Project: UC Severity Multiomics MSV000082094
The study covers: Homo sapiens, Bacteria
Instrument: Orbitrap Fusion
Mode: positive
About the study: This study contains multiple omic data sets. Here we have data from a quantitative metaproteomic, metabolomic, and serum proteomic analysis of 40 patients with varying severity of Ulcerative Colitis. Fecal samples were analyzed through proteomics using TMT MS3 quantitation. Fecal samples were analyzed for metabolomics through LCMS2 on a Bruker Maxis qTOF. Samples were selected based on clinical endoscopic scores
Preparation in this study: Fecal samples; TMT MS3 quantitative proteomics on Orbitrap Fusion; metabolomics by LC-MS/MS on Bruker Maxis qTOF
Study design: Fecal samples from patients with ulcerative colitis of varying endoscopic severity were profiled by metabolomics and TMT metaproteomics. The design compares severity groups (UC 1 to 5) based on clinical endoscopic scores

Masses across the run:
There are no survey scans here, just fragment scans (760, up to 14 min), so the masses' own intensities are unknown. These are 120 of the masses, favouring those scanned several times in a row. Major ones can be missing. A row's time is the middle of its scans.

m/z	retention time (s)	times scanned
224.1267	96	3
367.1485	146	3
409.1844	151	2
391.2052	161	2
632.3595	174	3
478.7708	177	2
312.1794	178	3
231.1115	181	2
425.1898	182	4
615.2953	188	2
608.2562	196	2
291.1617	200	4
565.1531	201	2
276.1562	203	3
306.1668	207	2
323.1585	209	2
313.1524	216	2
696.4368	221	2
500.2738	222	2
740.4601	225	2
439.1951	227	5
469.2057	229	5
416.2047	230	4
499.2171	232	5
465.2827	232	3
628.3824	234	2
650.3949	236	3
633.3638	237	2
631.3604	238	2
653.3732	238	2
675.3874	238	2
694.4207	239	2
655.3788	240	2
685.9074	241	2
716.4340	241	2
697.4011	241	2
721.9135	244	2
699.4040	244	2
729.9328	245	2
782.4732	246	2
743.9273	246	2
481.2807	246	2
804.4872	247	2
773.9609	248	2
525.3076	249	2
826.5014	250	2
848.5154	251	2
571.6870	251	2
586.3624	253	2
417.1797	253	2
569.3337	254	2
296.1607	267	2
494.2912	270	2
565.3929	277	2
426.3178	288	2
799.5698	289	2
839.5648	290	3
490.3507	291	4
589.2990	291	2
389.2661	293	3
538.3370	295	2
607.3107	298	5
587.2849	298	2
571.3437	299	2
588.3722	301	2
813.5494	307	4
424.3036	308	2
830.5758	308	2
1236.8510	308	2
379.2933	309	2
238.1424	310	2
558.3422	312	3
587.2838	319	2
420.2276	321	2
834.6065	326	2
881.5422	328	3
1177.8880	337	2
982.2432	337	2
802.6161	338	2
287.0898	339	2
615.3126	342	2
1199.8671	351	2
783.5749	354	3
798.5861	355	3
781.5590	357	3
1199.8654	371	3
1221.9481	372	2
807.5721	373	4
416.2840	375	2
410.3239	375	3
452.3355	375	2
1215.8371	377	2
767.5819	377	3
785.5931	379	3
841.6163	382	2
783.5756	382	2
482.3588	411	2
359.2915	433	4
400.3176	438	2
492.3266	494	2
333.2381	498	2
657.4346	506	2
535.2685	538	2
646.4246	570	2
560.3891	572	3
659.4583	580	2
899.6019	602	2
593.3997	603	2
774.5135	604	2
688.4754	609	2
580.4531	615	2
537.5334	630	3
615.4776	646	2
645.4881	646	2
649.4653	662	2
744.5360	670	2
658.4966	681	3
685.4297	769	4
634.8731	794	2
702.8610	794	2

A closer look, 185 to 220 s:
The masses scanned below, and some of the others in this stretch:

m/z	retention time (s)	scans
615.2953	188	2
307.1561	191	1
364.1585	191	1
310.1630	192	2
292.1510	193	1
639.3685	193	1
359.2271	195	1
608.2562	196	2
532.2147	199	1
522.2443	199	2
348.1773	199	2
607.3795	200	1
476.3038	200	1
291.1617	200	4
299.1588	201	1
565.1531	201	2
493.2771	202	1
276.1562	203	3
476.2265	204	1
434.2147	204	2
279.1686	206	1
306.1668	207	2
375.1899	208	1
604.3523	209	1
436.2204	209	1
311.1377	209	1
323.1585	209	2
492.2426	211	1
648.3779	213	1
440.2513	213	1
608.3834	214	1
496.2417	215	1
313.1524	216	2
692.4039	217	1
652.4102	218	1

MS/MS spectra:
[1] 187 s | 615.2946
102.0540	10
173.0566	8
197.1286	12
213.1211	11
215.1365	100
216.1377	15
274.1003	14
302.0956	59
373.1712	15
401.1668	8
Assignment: Fragments with one fitting formula: 102.0540 C4H8NO2+. No formula scored well. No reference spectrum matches.

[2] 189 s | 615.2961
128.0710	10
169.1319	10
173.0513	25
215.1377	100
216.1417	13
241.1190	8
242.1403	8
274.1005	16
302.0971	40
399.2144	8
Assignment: C33H37F2N8O2+ fits the precursor's mass; [M+H]+ of C33H36F2N8O2. Structure not assigned.
Assigned peaks:
128.0710 C6H10NO2+

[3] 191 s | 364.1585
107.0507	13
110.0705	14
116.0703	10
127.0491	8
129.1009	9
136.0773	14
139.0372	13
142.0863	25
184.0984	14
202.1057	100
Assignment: Ion formula probably C15H26NO9+. (p = 0.56).
Assigned peaks:
202.1057 C9H16NO4+
142.0863 C7H12NO2+
139.0372 C7H7O3+
116.0703 C5H10NO2+

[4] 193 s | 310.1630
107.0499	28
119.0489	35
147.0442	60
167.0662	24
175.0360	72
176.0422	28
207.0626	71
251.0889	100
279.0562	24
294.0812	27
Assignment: Composition C16H24NO5+; not identified further. (p = 0.99).
Assigned peaks:
251.0889 C13H15O5+
207.0626 C11H11O4+
147.0442 C9H7O2+
119.0489 C8H7O+
107.0499 C7H7O+

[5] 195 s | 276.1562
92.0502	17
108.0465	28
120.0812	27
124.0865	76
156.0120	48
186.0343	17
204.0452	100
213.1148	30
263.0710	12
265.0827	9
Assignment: Fragments with one fitting formula: 120.0812 C8H10N+, 92.0502 C6H6N+. No formula scored well. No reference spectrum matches.

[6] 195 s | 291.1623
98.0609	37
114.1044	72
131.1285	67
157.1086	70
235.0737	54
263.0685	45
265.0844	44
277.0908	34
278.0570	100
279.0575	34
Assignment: Fragments with one fitting formula: 131.1285 C5H15N4+. No formula scored well. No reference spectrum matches.

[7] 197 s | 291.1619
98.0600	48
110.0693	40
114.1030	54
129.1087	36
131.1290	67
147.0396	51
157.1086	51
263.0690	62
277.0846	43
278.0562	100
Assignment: Mass differences fit C6H10O5 to 129.1087. Fragments with one fitting formula: 131.1290 C5H15N4+. No formula scored well. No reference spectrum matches.

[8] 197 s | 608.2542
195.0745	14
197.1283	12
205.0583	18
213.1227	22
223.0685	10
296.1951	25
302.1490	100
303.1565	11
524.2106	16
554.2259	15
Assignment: Mass differences fit 3 H2O to 554.2259. No formula scored well. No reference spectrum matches.

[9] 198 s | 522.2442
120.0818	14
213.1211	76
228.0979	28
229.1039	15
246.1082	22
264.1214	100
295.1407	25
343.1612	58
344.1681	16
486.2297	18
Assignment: No formula scored well. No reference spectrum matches.

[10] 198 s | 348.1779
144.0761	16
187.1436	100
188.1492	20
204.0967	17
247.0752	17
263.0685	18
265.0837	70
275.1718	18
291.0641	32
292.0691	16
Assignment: No formula scored well. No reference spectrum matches.

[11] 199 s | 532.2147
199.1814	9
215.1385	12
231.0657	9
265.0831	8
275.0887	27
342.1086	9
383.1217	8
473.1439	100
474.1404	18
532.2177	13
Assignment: Likely formula C27H34NO10 ([M]+, ion C27H34NO10+). A better scan would help confirm this. (p = 0.71).
Assigned peaks:
532.2177 C27H34NO10+ (precursor)
474.1404 C23H24NO10+
473.1439 C24H25O10+
275.0887 C15H15O5+
265.0831 C17H13O3+
231.0657 C13H11O4+

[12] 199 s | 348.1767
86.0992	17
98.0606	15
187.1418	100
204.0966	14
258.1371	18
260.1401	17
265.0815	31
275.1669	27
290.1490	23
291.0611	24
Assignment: Fragments with one fitting formula: 98.0606 C5H8NO+. No formula scored well. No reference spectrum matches.

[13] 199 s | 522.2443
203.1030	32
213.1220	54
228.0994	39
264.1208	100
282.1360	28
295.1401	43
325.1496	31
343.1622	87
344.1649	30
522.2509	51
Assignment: No formula scored well. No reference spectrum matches.

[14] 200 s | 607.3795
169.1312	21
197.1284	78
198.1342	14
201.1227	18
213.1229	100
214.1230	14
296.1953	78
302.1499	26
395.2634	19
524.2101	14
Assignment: [M+H]+ of C30H50N6O7; a weak lead is CC(C)C(NC(=O)C1CCCN1)C(=O)NC(C(=O)NC(C(=O)N1CCCC1C(=O)N1CCCC1C(=O)O)C(C)C)C(C)C or something close to it. (p = 0.58). Likely class: Polypeptides.
Assigned peaks:
395.2634 C20H35N4O4+
296.1953 C15H26N3O3+
214.1230 C14H16NO+
213.1229 C10H17N2O3+
201.1227 C9H17N2O3+
197.1284 C10H17N2O2+

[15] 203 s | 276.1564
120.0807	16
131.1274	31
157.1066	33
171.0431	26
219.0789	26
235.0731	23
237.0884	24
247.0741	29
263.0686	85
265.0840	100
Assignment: Fragments with one fitting formula: 131.1274 C5H15N4+, 120.0807 C8H10N+. No formula scored well. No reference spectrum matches.

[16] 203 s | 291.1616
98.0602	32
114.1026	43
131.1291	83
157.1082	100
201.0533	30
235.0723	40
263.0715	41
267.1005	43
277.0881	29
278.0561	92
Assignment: Fragments with one fitting formula: 131.1291 C5H15N4+. No formula scored well. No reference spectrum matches.

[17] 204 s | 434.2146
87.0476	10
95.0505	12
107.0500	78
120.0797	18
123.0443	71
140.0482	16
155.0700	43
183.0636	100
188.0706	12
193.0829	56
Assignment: Fragments with one fitting formula: 123.0443 C7H7O2+. No formula scored well. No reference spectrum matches.

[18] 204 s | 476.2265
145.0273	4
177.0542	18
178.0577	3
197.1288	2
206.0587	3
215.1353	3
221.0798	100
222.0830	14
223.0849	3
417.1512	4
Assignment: Ion formula probably C25H34NO8+. (p = 0.62).
Assigned peaks:
221.0798 C12H13O4+
177.0542 C10H9O3+
145.0273 C9H5O2+

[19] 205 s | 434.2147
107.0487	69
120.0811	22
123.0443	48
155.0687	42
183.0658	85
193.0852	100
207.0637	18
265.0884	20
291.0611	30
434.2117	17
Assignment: Ion formula probably C23H32NO7+. (p = 0.56).
Assigned peaks:
434.2117 C23H32NO7+ (precursor)
207.0637 C11H11O4+
193.0852 C11H13O3+
155.0687 C8H11O3+
123.0443 C7H7O2+
120.0811 C8H10N+
107.0487 C7H7O+

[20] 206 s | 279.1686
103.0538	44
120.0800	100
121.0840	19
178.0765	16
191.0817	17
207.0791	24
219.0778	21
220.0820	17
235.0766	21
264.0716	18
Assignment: Ion formula probably C15H23N2O3+. (p = 0.69). Likely class: Carboxylic acids and derivatives.
Assigned peaks:
191.0817 C10H11N2O2+
120.0800 C8H10N+
103.0538 C8H7+

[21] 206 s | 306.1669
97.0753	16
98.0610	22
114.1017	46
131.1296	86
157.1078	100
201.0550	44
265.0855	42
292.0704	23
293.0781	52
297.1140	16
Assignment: Fragments with one fitting formula: 131.1296 C5H15N4+, 97.0753 C5H9N2+. No formula scored well. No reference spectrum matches.

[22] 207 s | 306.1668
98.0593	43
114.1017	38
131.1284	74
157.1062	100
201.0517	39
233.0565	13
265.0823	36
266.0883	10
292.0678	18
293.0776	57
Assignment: Fragments with one fitting formula: 131.1284 C5H15N4+. No formula scored well. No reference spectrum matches.

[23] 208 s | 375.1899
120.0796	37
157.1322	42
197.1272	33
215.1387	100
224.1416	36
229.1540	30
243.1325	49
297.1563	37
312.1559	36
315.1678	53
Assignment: Ion formula probably C20H27N2O5+. (p = 0.56).
Assigned peaks:
315.1678 C18H23N2O3+
312.1559 C19H22NO3+
297.1563 C18H21N2O2+
243.1325 C11H19N2O4+
229.1540 C11H21N2O3+
224.1416 C16H18N+
215.1387 C10H19N2O3+
197.1272 C10H17N2O2+
157.1322 C8H17N2O+
120.0796 C8H10N+

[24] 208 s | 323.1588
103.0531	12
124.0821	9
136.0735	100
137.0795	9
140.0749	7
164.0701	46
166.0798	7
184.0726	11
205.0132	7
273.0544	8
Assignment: Ion formula probably C16H23N2O5+. (p = 0.62).
Assigned peaks:
164.0701 C9H10NO2+
103.0531 C8H7+

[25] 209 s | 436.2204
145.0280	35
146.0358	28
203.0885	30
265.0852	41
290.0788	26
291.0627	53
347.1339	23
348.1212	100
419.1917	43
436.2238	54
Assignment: Likely formula C25H29N3O4 ([M+H]+, ion C25H30N3O4+). (p = 0.96).
Assigned peaks:
436.2238 C25H30N3O4+ (precursor)
419.1917 C25H27N2O4+
348.1212 C21H18NO4+
291.0627 C18H11O4+
290.0788 C18H12NO3+
265.0852 C17H13O3+
145.0280 C9H5O2+
Chance of each structure for C25H29N3O4 [M+H]+:
Cadabicine, O=C1C=Cc2ccc(O)c(c2)Oc2ccc(cc2)C=CC(=O)NCCCNCCCCN1, p=28%
O=C1C=Cc2ccc(cc2)Oc2cc(ccc2O)C=CC(=O)NCCCNCCCCN1 (in silico), p=8%
not listed, p=64%

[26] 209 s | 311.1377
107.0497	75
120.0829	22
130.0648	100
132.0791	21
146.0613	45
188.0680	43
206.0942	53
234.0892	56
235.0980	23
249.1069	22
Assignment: [M+H]+ of C18H18N2O3; a weak lead is O=C(O)C(Cc1c[nH]c2ccccc12)NCc1ccc(O)cc1 or something close to it. (p = 0.50).
Assigned peaks:
234.0892 C16H12NO+
206.0942 C15H12N+
188.0680 C11H10NO2+
132.0791 C9H10N+
130.0648 C9H8N+
107.0497 C7H7O+
Chance of each structure for C18H18N2O3 [M+H]+:
O=C(O)C(Cc1c[nH]c2ccccc12)NCc1ccc(O)cc1, p=27%
O=C(O)C(Cc1c[nH]c2ccccc12)NCc1ccccc1O, p=4%
not listed, p=69%

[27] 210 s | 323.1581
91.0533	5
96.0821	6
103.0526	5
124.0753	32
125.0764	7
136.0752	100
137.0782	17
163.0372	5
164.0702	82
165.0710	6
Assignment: Composition C16H23N2O5+; not identified further. (p = 0.92). Likely class: Carboxylic acids and derivatives.
Assigned peaks:
164.0702 C9H10NO2+
163.0372 C9H7O3+
136.0752 C8H10NO+
124.0753 C7H10NO+
103.0526 C8H7+
91.0533 C7H7+

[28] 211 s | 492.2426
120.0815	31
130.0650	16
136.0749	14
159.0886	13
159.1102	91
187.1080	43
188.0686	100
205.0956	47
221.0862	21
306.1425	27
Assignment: Likely formula C23H33N5O7 ([M+H]+, ion C23H34N5O7+). A better scan would help confirm this. (p = 0.93).
Assigned peaks:
306.1425 C15H20N3O4+
221.0862 C6H13N4O5+
205.0956 C11H13N2O2+
188.0686 C11H10NO2+
187.1080 C8H15N2O3+
136.0749 C8H10NO+
130.0650 C9H8N+
Chance of each structure for C23H33N5O7 [M+H]+:
CC(C)C(NC(=O)C(N)CO)C(=O)NC(C(=O)NC(Cc1c[nH]c2ccccc12)C(=O)O)C(C)O (in silico), p=16%
not listed, p=84%

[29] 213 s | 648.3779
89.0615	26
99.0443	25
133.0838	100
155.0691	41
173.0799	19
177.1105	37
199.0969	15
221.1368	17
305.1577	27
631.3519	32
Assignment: Likely formula C28H54O15 ([M+NH4]+, ion C28H58NO15+). (p = 0.74).
Assigned peaks:
631.3519 C28H55O15+
305.1577 C14H25O7+
221.1368 C10H21O5+
199.0969 C10H15O4+
177.1105 C8H17O4+
173.0799 C8H13O4+
155.0691 C8H11O3+
133.0838 C6H13O3+
99.0443 C5H7O2+

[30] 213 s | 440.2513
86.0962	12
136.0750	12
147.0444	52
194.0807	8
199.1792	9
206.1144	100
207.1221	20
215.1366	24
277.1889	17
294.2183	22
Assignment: Likely formula C25H33N3O4 ([M+H]+, ion C25H34N3O4+). (p = 0.84).
Assigned peaks:
277.1889 C16H25N2O2+
215.1366 C10H19N2O3+
199.1792 C11H23N2O+
194.0807 C10H12NO3+
147.0444 C9H7O2+
136.0750 C8H10NO+
86.0962 C5H12N+
Chance of each structure for C25H33N3O4 [M+H]+:
O=C(C=Cc1ccc(O)cc1)NCCCCNCCCNC(=O)CCc1ccc(O)cc1 (in silico), p=18%
not listed, p=82%

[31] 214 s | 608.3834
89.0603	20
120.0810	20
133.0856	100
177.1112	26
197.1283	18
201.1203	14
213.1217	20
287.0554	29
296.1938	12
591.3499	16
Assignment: Likely HO-PEG13-OH, OCCOCCOCCOCCOCCOCCOCCOCCOCCOCCOCCOCCOCCO (C26H54O14, [M+NH4]+). (p = 0.79).
Assigned peaks:
177.1112 C8H17O4+ from *CCOCCOCCOCCO
133.0856 C6H13O3+ from *CCOCCOCCO
89.0603 C4H9O2+ from *CCOCCO
Chance of each structure for C26H54O14 [M+NH4]+:
HO-PEG13-OH, OCCOCCOCCOCCOCCOCCOCCOCCOCCOCCOCCOCCOCCO, p=79%
not listed, p=21%

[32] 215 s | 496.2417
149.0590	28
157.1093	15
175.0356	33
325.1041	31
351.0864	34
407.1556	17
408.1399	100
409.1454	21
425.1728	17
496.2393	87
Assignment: Ion formula probably C27H34N3O6+. (p = 0.56).
Assigned peaks:
496.2393 C27H34N3O6+ (precursor)
408.1399 C23H22NO6+
407.1556 C23H23N2O5+
351.0864 C20H15O6+
325.1041 C19H17O5+
149.0590 C9H9O2+
Chance of each structure for C27H33N3O6 [M+H]+:
COc1cc2cc(OC)c1C=CC(=O)NCCCCNCCCNC(=O)C=Cc1ccc(O)c(c1)O2, p=7%
COc1ccc2cc1Oc1cc(cc(OC)c1O)C=CC(=O)NCCCCNCCCNC(=O)C=C2, p=3%
not listed, p=90%

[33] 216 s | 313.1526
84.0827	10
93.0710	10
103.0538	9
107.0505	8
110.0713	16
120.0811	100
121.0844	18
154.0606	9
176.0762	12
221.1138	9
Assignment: [M+H]+ of C18H20N2O3; a weak lead is Phe-Phe, NC(Cc1ccccc1)C(=O)NC(Cc1ccccc1)C(=O)O or something close to it. (p = 0.58).
Assigned peaks:
120.0811 C8H10N+
103.0538 C8H7+

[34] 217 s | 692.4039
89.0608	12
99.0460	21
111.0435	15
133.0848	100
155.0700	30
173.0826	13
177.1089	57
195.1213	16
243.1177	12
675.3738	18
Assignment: Ion formula probably C30H62NO16+. (p = 0.52).
Assigned peaks:
675.3738 C30H59O16+
195.1213 C8H19O5+
155.0700 C8H11O3+
133.0848 C6H13O3+
111.0435 C6H7O2+

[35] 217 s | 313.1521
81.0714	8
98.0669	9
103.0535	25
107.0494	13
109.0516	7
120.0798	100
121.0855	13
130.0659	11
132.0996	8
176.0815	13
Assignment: Likely formula C18H20N2O3 ([M+H]+, ion C18H21N2O3+). (p = 0.98). Likely class: Carboxylic acids and derivatives.
Assigned peaks:
120.0798 C8H10N+
107.0494 C7H7O+
103.0535 C8H7+
Chance of each structure for C18H20N2O3 [M+H]+:
Phe-Phe, NC(Cc1ccccc1)C(=O)NC(Cc1ccccc1)C(=O)O, p=38%
not listed, p=62%

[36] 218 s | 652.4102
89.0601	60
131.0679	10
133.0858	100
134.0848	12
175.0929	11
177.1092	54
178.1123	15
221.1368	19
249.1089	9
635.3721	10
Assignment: Likely HO-PEG14-OH, OCCOCCOCCOCCOCCOCCOCCOCCOCCOCCOCCOCCOCCOCCO (C28H58O15, [M+NH4]+). (p = 0.79).
Assigned peaks:
249.1089 C14H17O4+
221.1368 C10H21O5+ from *CCOCCOCCOCCOCCO
133.0858 C6H13O3+ from *CCOCCOCCO
89.0601 C4H9O2+ from *CCOCCO
Chance of each structure for C28H58O15 [M+NH4]+:
HO-PEG14-OH, OCCOCCOCCOCCOCCOCCOCCOCCOCCOCCOCCOCCOCCOCCO, p=79%
not listed, p=21%

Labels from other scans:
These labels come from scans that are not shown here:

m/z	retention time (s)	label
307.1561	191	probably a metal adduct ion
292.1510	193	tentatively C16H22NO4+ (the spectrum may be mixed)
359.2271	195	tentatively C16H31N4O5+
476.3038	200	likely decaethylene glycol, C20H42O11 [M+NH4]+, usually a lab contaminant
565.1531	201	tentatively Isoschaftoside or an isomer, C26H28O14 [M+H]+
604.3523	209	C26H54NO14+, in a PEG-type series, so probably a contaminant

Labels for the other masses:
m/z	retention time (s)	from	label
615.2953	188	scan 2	probably C33H36F2N8O2 [M+H]+
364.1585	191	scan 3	tentatively C15H26NO9+
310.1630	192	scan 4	C16H24NO5+
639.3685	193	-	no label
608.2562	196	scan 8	no label
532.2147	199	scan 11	probably C27H34NO10 [M]+
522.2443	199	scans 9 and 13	no label
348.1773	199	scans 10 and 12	no label
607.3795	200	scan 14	tentatively CC(C)C(NC(=O)C1CCCN1)C(=O)NC(C(=O)NC(C(=O)N1CCCC1C(=O)N1CCCC1C(=O)O)C(C)C)C(C)C or an isomer, C30H50N6O7 [M+H]+
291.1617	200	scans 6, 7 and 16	no label
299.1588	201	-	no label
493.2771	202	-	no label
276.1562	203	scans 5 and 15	no label
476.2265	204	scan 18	tentatively C25H34NO8+
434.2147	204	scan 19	tentatively C23H32NO7+
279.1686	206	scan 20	tentatively C15H23N2O3+
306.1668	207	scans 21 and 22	no label
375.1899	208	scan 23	tentatively C20H27N2O5+
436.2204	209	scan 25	probably C25H29N3O4 [M+H]+
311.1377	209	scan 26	tentatively O=C(O)C(Cc1c[nH]c2ccccc12)NCc1ccc(O)cc1 or an isomer, C18H18N2O3 [M+H]+
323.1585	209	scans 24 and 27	tentatively C16H23N2O5+
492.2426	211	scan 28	probably C23H33N5O7 [M+H]+
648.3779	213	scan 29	probably C28H54O15 [M+NH4]+, in a PEG-type series, so probably a contaminant
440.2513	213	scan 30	probably C25H33N3O4 [M+H]+
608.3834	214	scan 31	likely HO-PEG13-OH, C26H54O14 [M+NH4]+, usually a lab contaminant
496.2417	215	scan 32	tentatively C27H34N3O6+
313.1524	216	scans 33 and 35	tentatively Phe-Phe or an isomer, C18H20N2O3 [M+H]+
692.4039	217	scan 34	tentatively C30H62NO16+, in a PEG-type series, so probably a contaminant
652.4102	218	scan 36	likely HO-PEG14-OH, C28H58O15 [M+NH4]+, usually a lab contaminant